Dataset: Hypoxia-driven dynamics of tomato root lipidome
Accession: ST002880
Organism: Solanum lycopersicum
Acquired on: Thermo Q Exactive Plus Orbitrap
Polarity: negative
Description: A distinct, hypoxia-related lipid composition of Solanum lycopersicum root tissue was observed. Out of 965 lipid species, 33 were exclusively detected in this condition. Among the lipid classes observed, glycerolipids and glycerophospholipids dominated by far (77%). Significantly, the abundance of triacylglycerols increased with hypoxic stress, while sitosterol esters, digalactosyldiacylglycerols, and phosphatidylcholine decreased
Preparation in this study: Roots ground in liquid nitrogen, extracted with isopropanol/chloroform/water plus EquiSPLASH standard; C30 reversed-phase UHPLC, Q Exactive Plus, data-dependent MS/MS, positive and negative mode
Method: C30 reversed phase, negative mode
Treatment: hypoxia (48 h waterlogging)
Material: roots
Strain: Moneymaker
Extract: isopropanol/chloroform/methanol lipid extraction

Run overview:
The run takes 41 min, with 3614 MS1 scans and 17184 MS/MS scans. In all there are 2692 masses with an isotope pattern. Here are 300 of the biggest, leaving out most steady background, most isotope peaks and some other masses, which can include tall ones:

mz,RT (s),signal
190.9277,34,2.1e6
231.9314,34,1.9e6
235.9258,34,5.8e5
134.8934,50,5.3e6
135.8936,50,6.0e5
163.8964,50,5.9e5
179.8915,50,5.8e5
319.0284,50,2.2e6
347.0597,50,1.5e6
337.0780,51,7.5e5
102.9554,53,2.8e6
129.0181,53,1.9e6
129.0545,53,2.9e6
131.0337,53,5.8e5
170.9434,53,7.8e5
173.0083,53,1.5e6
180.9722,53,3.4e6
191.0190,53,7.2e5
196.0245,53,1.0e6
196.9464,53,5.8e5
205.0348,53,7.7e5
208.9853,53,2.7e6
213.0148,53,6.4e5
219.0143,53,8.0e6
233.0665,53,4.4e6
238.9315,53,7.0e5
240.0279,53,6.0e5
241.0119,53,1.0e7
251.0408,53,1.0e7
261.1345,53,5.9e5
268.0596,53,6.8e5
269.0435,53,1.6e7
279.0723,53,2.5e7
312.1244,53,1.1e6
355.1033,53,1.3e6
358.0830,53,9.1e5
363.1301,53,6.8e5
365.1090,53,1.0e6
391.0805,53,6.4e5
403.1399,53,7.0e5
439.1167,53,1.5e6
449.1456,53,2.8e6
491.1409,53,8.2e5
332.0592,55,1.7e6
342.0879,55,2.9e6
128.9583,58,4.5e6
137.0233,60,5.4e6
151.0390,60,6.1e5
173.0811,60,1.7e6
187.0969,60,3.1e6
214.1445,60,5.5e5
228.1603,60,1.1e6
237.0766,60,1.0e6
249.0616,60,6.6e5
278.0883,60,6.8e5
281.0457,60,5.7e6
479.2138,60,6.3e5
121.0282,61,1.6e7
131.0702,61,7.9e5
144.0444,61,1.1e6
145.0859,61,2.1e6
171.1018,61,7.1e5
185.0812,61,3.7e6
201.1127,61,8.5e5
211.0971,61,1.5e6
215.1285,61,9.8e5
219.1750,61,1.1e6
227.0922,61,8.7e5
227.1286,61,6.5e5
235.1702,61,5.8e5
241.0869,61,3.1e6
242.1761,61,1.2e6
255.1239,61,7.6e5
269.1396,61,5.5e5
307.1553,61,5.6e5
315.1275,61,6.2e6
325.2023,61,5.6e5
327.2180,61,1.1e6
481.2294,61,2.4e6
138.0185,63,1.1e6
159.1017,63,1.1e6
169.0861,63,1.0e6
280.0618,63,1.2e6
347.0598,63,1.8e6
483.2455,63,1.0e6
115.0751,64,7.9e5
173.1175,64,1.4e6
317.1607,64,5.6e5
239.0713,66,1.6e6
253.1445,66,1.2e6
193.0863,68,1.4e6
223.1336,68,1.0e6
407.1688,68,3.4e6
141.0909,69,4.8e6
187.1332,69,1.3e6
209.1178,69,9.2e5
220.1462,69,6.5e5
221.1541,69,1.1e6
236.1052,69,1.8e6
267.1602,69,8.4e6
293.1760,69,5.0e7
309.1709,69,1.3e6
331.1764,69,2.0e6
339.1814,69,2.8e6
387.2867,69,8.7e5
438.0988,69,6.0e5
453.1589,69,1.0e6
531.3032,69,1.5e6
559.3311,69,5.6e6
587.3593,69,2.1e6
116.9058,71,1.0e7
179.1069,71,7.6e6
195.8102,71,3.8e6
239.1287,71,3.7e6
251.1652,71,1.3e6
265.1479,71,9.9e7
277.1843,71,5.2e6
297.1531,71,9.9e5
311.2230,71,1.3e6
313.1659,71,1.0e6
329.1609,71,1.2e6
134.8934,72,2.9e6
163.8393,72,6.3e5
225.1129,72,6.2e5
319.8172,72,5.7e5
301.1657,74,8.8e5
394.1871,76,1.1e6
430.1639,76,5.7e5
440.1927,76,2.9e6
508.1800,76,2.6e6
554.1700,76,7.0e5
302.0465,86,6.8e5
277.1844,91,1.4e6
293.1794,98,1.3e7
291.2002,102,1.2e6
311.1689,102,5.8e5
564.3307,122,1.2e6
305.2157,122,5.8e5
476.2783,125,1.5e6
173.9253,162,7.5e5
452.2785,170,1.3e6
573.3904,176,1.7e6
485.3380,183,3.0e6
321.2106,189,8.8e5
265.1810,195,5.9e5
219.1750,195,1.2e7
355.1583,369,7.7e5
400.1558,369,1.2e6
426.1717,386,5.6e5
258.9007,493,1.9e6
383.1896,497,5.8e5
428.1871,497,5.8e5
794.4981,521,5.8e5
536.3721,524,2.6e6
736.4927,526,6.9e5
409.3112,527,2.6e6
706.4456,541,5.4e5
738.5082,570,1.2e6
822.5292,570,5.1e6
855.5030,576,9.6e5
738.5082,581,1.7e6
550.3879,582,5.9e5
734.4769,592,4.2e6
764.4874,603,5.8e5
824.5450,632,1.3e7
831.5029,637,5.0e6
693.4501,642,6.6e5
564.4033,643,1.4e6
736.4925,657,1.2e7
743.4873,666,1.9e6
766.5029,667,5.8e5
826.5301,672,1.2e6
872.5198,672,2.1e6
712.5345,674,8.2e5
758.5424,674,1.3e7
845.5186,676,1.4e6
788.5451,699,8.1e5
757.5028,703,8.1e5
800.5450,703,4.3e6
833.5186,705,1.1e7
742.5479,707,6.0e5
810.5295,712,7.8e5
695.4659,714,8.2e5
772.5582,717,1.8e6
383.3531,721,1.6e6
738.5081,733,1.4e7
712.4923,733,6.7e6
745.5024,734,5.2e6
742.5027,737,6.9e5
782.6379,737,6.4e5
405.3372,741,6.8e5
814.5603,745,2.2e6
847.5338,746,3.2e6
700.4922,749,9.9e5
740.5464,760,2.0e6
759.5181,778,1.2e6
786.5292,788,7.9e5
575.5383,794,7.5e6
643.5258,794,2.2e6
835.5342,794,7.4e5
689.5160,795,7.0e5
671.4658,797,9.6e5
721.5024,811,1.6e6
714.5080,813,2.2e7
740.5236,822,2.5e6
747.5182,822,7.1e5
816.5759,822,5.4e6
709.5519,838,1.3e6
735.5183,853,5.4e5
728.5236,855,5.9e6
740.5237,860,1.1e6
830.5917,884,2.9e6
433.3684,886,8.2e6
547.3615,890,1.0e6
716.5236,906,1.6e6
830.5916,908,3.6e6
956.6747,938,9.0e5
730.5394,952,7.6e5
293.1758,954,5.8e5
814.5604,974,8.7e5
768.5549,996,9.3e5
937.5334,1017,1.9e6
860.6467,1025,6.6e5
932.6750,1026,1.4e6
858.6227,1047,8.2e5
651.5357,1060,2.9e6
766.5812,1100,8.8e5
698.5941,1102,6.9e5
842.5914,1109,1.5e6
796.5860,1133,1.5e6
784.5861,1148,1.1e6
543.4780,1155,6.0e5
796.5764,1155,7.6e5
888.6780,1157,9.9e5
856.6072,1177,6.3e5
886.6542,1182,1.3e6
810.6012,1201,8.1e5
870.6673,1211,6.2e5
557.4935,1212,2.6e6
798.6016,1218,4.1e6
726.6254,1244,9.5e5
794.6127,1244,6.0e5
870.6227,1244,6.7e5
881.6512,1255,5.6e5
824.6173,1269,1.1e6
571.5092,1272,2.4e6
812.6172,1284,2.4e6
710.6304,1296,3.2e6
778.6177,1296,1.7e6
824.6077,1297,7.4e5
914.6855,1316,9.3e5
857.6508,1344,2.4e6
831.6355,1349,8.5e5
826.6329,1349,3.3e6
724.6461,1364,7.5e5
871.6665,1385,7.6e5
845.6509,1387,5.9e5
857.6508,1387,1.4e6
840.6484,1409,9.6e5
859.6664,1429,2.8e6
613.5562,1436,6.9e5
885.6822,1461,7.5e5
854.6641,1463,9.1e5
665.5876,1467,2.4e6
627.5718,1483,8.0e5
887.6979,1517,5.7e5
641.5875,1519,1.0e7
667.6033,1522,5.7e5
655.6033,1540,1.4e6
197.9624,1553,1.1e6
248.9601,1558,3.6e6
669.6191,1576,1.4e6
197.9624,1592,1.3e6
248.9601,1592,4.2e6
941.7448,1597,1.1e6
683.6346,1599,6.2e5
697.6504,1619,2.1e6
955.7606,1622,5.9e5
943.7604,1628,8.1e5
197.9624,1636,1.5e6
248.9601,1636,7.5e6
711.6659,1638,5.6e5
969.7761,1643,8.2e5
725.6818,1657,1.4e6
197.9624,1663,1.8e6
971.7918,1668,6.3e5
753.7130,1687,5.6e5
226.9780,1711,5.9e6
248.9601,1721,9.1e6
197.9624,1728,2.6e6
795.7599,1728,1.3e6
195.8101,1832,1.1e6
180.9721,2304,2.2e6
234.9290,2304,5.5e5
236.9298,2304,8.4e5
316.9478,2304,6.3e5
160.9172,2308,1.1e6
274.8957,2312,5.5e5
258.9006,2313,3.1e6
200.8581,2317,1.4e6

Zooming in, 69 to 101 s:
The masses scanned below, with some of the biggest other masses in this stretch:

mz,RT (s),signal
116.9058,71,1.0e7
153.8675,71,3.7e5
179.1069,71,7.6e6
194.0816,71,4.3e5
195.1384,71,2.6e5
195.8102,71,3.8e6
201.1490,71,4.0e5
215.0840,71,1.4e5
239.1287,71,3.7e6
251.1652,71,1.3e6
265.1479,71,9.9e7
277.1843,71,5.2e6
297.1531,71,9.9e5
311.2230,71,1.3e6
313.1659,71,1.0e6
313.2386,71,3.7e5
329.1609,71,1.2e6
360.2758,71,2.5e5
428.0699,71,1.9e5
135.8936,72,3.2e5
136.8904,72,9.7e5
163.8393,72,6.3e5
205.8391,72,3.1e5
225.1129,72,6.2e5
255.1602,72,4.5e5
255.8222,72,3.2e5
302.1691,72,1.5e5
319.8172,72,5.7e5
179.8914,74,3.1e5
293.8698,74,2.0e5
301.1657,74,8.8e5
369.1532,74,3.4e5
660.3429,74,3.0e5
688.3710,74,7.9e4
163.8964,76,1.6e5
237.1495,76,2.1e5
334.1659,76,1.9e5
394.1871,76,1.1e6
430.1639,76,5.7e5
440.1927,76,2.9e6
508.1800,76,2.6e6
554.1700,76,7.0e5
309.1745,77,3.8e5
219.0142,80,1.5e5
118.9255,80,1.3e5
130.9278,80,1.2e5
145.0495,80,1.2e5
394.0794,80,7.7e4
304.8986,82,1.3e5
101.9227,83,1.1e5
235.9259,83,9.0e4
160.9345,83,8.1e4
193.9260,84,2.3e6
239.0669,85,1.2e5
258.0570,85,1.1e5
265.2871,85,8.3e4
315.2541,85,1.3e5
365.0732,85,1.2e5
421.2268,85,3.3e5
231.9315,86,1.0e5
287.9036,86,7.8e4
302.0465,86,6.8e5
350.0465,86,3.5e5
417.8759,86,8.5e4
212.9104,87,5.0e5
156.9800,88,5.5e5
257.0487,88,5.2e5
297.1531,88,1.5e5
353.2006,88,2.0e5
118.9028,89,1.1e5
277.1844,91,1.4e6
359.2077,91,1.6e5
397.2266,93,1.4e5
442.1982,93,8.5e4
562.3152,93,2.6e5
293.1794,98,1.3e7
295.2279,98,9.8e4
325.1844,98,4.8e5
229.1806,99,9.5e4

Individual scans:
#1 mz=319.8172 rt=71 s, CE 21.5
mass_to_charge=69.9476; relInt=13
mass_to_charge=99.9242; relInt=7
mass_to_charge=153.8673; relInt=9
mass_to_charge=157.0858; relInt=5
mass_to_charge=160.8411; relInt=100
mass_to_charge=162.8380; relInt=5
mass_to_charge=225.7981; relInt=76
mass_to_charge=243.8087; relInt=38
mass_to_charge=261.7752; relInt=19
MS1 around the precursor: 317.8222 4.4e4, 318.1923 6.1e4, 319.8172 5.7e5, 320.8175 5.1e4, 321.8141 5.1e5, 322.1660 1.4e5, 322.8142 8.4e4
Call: Reads as inorganic or metal-containing ion.

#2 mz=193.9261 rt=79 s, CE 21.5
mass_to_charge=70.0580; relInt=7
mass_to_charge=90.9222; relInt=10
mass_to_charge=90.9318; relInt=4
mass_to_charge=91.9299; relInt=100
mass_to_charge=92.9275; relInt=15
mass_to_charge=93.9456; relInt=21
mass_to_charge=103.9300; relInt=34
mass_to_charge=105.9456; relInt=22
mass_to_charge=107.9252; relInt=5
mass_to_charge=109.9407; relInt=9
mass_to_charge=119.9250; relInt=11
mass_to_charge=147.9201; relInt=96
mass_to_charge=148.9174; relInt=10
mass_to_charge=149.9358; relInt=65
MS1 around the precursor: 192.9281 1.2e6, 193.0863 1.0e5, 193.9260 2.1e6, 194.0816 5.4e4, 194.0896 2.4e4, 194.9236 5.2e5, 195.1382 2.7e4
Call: Reads as inorganic or metal-containing ion.

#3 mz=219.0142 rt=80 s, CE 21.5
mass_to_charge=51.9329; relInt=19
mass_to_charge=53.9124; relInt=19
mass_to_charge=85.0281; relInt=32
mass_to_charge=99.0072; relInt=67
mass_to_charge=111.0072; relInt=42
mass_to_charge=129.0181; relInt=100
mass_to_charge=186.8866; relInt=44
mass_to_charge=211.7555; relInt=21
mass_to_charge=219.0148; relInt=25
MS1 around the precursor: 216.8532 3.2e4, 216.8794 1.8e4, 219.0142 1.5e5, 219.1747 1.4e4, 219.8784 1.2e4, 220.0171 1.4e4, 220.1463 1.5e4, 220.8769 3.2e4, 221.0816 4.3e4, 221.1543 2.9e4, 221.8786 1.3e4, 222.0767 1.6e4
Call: Tentative composition C7H7O8-.

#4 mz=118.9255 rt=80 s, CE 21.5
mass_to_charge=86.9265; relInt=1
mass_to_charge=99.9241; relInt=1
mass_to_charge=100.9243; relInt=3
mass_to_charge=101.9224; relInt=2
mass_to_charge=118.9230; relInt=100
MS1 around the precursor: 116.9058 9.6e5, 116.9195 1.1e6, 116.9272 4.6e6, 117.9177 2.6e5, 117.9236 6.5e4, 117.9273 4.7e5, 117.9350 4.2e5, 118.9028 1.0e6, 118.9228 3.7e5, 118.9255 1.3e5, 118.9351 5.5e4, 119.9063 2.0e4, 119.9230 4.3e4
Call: Reads as inorganic or metal-containing ion. The spectrum may be mixed.

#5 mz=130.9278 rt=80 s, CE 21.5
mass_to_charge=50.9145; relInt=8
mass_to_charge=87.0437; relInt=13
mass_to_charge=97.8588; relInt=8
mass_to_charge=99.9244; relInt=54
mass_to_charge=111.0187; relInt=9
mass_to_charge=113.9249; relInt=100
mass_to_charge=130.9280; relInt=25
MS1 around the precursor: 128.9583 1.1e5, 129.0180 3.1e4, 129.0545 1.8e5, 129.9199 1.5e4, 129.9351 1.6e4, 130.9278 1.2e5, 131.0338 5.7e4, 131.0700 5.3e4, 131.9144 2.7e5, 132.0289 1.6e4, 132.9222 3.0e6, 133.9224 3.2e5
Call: Reads as inorganic or metal-containing ion.

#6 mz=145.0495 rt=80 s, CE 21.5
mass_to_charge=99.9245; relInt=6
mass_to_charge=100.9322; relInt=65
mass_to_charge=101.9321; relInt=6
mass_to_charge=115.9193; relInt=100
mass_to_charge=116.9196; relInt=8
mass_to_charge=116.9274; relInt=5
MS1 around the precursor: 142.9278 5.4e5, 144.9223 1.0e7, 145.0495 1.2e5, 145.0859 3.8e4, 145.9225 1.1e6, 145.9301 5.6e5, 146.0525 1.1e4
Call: Reads as inorganic or metal-containing ion. The spectrum may be mixed.

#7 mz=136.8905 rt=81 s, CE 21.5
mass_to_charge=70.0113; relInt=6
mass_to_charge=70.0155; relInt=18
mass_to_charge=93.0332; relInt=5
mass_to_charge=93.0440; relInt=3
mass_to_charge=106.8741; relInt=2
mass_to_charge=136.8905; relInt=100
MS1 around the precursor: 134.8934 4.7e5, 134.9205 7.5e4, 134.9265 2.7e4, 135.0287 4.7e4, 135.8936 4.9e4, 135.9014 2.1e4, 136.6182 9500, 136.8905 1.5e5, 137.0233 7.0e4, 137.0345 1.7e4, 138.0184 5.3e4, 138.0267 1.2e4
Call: Reads as inorganic or metal-containing ion. This scan alone may not settle the call.

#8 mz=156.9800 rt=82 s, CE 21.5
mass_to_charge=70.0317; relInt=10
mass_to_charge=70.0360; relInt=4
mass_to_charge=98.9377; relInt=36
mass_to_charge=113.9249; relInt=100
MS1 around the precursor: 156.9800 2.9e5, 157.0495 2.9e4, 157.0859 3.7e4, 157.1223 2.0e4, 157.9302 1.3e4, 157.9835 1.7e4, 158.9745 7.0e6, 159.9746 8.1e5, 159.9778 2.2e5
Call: Reads as inorganic or metal-containing ion.

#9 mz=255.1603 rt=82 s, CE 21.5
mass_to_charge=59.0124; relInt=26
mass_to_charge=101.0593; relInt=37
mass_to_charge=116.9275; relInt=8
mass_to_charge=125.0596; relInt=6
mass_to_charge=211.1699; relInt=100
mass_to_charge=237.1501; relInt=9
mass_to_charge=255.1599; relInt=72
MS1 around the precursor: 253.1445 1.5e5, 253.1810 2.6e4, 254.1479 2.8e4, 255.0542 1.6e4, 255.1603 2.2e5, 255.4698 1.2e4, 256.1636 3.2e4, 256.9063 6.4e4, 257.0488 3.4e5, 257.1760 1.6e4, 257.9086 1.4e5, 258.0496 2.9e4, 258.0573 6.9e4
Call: Likely formula C14H24O4 ([M-H]-, ion C14H23O4-).
Peaks:
- 255.1599 = C14H23O4- precursor
- 237.1501 = C14H21O3- loss of H2O
- 211.1699 = C13H23O2- loss of CO2

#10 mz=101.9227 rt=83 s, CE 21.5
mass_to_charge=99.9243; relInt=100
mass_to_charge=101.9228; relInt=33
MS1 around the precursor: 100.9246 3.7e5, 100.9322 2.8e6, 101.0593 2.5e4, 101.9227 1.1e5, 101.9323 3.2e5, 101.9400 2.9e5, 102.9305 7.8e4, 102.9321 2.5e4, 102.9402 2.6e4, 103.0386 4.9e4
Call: Reads as inorganic or metal-containing ion. This scan alone may not settle the call. The spectrum may be mixed.

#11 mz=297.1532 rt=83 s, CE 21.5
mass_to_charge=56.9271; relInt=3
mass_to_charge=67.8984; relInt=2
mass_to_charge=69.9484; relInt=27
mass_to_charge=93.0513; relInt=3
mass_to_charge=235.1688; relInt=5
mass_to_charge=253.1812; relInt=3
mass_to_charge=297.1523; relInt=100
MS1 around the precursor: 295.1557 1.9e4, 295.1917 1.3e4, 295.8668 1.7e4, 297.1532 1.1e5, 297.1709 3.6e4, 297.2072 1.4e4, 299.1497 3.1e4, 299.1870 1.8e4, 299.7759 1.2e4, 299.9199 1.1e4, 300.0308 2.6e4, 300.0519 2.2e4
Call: Tentative composition C16H25O3S-. This scan alone may not settle the call.

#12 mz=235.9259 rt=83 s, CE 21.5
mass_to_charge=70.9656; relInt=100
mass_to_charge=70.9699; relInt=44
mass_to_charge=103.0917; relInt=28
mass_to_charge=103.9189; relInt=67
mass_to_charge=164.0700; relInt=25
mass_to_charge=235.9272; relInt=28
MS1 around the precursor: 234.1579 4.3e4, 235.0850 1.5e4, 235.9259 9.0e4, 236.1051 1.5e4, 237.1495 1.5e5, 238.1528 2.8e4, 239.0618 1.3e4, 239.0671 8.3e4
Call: Reads as inorganic or metal-containing ion.

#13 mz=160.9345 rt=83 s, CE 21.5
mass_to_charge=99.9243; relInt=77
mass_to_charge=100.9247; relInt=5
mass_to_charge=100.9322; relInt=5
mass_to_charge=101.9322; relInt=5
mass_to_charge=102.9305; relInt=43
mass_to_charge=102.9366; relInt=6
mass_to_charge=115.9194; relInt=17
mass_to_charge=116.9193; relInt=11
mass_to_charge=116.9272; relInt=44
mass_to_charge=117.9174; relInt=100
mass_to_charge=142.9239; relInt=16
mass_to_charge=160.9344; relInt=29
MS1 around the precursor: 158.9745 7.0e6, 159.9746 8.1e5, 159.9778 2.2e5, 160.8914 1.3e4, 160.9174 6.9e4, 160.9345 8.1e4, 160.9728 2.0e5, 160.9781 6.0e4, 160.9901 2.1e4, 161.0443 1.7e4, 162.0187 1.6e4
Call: Reads as inorganic or metal-containing ion. The spectrum may be mixed.

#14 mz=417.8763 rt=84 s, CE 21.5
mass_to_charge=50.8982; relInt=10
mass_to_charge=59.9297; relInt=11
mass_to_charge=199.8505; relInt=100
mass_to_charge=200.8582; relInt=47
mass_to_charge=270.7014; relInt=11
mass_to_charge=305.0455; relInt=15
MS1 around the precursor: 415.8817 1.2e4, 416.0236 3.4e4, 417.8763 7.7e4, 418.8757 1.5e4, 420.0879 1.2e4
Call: Reads as inorganic or metal-containing ion.

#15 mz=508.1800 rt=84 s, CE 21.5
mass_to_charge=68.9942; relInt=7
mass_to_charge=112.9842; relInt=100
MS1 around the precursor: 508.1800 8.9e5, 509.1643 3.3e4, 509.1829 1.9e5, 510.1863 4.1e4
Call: Tentative composition C22H31NNaO11-. Another ion of the same compound would help confirm this.

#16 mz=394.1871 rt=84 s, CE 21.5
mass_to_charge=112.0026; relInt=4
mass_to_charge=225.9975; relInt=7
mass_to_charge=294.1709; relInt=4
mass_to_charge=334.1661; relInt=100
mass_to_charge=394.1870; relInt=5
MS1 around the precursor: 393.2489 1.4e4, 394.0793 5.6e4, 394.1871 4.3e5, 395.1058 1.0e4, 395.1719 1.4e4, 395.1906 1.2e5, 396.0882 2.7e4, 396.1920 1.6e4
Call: Tentative composition C20H28NO7-.
Peaks:
- 394.1870 = C20H28NO7- precursor
- 334.1661 = C18H24NO5- loss of C2H4O2
- 294.1709 = C16H24NO4- loss of C4H4O3

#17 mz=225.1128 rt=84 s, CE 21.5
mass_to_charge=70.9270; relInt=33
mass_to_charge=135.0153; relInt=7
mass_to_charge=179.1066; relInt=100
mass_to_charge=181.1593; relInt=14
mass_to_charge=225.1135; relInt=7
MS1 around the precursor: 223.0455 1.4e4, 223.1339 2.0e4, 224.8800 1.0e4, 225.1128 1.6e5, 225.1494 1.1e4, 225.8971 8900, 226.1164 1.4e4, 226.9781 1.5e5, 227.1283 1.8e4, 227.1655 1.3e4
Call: Tentative composition C12H17O4-. This scan alone may not settle the call.
Peaks:
- 225.1135 = C12H17O4- precursor
- 179.1066 = C11H15O2- loss of CH2O2

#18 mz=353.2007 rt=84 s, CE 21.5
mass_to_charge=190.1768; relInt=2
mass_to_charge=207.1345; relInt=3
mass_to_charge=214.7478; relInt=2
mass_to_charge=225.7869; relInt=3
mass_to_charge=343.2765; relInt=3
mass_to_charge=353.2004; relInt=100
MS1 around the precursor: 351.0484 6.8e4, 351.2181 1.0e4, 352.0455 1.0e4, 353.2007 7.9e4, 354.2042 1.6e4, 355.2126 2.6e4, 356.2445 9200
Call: Tentative composition C16H33O6S-. Another ion of the same compound would help confirm this.

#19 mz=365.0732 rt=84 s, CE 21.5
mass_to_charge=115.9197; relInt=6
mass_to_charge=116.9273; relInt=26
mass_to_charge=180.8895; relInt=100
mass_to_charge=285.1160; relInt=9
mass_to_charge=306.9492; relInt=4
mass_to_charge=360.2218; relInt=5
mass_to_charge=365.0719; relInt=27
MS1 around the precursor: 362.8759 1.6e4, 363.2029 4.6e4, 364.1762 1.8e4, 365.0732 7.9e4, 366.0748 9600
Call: Reads as inorganic or metal-containing ion.

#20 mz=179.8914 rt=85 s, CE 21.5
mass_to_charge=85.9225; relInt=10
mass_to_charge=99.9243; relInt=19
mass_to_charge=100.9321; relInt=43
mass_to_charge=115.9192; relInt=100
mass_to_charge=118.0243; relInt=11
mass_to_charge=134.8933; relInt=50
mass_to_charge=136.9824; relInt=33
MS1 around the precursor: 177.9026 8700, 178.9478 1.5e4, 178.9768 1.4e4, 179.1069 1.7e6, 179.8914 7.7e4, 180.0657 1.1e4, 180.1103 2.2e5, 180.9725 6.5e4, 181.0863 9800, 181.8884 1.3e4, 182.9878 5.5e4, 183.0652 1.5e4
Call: Reads as inorganic or metal-containing ion. The spectrum may be mixed.

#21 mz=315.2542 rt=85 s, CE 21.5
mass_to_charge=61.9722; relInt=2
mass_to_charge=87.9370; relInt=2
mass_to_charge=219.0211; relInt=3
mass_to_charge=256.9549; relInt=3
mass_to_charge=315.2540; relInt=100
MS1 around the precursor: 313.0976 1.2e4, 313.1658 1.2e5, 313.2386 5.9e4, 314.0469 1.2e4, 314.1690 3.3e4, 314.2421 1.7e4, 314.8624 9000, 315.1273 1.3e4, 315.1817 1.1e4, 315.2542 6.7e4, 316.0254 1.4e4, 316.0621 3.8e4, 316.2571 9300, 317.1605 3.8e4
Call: Tentative composition C18H35O4-.

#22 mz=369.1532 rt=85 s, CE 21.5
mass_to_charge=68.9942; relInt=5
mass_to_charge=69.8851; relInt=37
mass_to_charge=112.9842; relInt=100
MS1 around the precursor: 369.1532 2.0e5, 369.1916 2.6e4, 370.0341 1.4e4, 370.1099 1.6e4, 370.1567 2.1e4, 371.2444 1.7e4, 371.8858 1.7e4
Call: Comes out with scan 9, and together they fit one molecule, C14H24O4, as [M-H]- there and [M+CF3COO]- here. Without that clue: Tentative composition C16H26NaO8-. Another ion of the same compound would help confirm this.

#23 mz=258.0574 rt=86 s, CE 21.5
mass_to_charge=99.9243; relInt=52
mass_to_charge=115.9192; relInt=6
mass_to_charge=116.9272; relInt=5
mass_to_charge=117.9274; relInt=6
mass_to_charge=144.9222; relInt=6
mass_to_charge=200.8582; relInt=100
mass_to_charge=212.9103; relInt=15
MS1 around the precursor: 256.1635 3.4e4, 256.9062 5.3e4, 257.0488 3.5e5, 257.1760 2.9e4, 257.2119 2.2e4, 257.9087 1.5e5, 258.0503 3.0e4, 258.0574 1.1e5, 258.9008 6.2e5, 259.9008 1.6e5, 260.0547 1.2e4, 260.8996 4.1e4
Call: Reads as inorganic or metal-containing ion. The spectrum may be mixed.

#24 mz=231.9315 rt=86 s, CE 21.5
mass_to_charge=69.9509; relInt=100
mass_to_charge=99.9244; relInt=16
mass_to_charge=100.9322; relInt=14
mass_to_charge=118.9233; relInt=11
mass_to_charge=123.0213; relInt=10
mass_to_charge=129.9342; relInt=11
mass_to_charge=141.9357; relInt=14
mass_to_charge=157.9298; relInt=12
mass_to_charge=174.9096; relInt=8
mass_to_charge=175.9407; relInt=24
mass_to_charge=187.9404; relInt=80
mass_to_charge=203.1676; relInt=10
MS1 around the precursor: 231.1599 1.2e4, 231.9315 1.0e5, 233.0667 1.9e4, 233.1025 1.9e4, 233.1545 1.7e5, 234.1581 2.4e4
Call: Reads as inorganic or metal-containing ion. This scan alone may not settle the call.

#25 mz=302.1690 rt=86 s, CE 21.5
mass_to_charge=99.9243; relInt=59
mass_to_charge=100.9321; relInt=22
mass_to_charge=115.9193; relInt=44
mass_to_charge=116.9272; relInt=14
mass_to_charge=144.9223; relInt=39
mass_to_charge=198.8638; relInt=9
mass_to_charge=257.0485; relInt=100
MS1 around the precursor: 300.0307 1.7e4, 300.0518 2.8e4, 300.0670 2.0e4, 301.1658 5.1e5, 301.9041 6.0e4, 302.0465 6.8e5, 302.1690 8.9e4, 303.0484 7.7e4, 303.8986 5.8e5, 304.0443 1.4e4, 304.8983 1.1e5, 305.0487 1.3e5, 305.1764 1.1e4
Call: Tentative composition C15H25O6-. What was isolated is the M+1 isotope of that ion. The spectrum may be mixed.

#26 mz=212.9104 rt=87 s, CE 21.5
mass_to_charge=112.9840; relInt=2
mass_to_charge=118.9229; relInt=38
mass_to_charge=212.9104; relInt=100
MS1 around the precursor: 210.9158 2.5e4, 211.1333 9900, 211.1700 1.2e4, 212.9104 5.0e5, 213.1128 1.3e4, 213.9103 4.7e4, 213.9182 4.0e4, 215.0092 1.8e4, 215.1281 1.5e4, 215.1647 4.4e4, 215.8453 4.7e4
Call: Reads as inorganic or metal-containing ion.

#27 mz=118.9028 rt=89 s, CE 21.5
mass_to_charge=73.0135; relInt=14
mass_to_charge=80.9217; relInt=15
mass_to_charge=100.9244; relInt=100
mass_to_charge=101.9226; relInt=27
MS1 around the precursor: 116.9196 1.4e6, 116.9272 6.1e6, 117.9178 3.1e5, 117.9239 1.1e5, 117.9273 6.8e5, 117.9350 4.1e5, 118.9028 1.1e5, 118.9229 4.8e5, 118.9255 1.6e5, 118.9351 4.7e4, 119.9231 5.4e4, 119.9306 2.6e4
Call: Reads as inorganic or metal-containing ion. The spectrum may be mixed.

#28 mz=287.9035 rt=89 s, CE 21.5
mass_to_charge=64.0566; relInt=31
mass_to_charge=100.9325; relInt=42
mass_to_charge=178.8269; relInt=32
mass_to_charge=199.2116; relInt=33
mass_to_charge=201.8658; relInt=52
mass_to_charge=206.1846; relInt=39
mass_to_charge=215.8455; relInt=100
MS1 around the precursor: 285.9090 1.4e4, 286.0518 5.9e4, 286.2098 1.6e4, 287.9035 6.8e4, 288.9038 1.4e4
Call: Reads as inorganic or metal-containing ion.

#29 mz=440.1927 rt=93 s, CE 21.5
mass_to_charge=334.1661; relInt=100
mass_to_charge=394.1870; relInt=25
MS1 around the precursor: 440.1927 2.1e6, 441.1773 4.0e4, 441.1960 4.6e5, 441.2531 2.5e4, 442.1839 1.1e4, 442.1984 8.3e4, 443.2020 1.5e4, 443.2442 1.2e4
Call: Comes out with scan 16, and the two masses fit one molecule, C20H29NO7, as [M-H]- there and [M+HCOO]- here. So this ion is probably C21H30NO9-.
Peaks:
- 394.1870 = C20H28NO7- loss of CH2O2
- 334.1661 = C18H24NO5- loss of C3H6O4

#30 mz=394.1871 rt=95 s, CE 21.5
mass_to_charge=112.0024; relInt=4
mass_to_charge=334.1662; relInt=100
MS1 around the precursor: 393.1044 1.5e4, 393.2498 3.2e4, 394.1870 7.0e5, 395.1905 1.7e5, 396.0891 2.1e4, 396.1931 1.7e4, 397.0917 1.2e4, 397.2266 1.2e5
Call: Tentative composition C20H28NO7-.
Peaks:
- 334.1662 = C18H24NO5- loss of C2H4O2

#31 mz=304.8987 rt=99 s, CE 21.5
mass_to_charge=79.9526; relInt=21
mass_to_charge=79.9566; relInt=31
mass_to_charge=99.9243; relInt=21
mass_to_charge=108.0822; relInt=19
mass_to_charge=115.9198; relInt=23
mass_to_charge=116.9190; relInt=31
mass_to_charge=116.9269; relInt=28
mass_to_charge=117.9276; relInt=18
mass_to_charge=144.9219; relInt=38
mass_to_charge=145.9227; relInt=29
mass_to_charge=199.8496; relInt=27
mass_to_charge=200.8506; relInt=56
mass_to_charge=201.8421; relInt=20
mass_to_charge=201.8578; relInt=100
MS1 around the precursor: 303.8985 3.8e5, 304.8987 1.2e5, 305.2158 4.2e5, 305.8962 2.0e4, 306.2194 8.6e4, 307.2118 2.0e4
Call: Reads as inorganic or metal-containing ion. The spectrum may be mixed.

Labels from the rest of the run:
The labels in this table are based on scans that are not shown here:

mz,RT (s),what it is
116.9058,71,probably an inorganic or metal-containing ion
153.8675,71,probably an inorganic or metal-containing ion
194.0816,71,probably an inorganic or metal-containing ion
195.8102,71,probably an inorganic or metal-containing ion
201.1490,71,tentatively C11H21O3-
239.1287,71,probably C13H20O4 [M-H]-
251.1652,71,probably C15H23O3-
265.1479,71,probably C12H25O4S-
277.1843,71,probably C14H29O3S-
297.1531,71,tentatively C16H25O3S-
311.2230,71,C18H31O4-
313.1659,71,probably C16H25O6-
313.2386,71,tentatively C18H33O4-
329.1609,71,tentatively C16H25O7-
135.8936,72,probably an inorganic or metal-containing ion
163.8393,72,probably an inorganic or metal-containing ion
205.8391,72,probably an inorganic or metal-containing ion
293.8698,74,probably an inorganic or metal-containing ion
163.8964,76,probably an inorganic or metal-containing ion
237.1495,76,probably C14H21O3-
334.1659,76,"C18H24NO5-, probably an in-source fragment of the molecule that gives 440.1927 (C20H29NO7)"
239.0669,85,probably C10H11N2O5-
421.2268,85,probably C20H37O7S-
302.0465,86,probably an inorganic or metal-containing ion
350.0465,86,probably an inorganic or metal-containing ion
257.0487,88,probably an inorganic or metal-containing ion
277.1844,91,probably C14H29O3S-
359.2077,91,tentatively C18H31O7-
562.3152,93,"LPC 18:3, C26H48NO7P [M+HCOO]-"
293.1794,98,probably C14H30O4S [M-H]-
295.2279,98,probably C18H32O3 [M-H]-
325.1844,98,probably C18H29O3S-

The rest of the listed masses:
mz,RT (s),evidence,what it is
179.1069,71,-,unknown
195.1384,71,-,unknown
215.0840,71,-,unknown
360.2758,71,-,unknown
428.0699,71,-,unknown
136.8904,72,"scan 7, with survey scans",probably an isotope peak of 134.8934
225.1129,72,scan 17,tentatively C12H17O4-
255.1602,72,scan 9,probably C14H24O4 [M-H]-
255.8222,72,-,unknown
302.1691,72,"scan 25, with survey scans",probably an isotope peak of 301.1657
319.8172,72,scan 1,probably an inorganic or metal-containing ion
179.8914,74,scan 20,probably an inorganic or metal-containing ion
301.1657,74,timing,probably [M+HCOO]- of the molecule that gives 255.1602 (C14H24O4)
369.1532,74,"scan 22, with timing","tentatively C16H26NaO8-, though it may just be [M+CF3COO]- of the molecule that gives 255.1602 (C14H24O4)"
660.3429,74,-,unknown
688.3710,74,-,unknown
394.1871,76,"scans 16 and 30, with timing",probably [M-H]- of the molecule that gives 440.1927 (C20H29NO7)
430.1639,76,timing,probably [M+Cl]- of the molecule that gives 440.1927 (C20H29NO7)
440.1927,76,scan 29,"C21H30NO9-, which with 394.1871, 430.1639, 508.1800 and 334.1659 fits [M+HCOO]- of C20H29NO7"
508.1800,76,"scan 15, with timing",probably [M+HCOO+HCOONa]- of the molecule that gives 440.1927 (C20H29NO7)
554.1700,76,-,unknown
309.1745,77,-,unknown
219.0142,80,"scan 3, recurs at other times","tentatively C7H7O8- (perhaps background, or a peak's tail)"
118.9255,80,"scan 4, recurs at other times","probably an inorganic or metal-containing ion (perhaps background, or a peak's tail)"
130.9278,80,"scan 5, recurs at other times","probably an inorganic or metal-containing ion (perhaps background, or a peak's tail)"
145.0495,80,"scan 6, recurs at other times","probably an inorganic or metal-containing ion (perhaps background, or a peak's tail)"
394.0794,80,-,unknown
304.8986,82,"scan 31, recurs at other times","probably an inorganic or metal-containing ion (perhaps background, or a peak's tail)"
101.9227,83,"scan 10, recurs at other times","probably an inorganic or metal-containing ion (perhaps background, or a peak's tail)"
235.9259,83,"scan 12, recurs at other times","probably an inorganic or metal-containing ion (perhaps background, or a peak's tail)"
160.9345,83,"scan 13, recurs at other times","probably an inorganic or metal-containing ion (perhaps background, or a peak's tail)"
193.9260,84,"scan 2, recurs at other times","probably an inorganic or metal-containing ion (perhaps background, or a peak's tail)"
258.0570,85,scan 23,probably an inorganic or metal-containing ion
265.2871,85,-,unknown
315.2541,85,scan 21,tentatively C18H35O4-
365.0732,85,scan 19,probably an inorganic or metal-containing ion
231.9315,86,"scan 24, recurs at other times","probably an inorganic or metal-containing ion (perhaps background, or a peak's tail)"
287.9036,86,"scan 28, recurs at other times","probably an inorganic or metal-containing ion (perhaps background, or a peak's tail)"
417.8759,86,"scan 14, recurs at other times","probably an inorganic or metal-containing ion (perhaps background, or a peak's tail)"
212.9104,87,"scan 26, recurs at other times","probably an inorganic or metal-containing ion (perhaps background, or a peak's tail)"
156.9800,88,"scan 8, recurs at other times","probably an inorganic or metal-containing ion (perhaps background, or a peak's tail)"
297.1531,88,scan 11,tentatively C16H25O3S-
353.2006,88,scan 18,tentatively C16H33O6S-
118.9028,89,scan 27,probably an inorganic or metal-containing ion
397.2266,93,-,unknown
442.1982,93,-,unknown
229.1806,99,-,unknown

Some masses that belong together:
- At 72 s, 2 masses probably come from one molecule, C14H24O4: 255.1602 [M-H]- and 301.1657 [M+HCOO]-.
- At 76 s, 5 masses probably come from one molecule, C20H29NO7: 440.1927 [M+HCOO]-, 394.1871 [M-H]-, 430.1639 [M+Cl]-, 508.1800 [M+HCOO+HCOONa]- and 334.1659 fragment.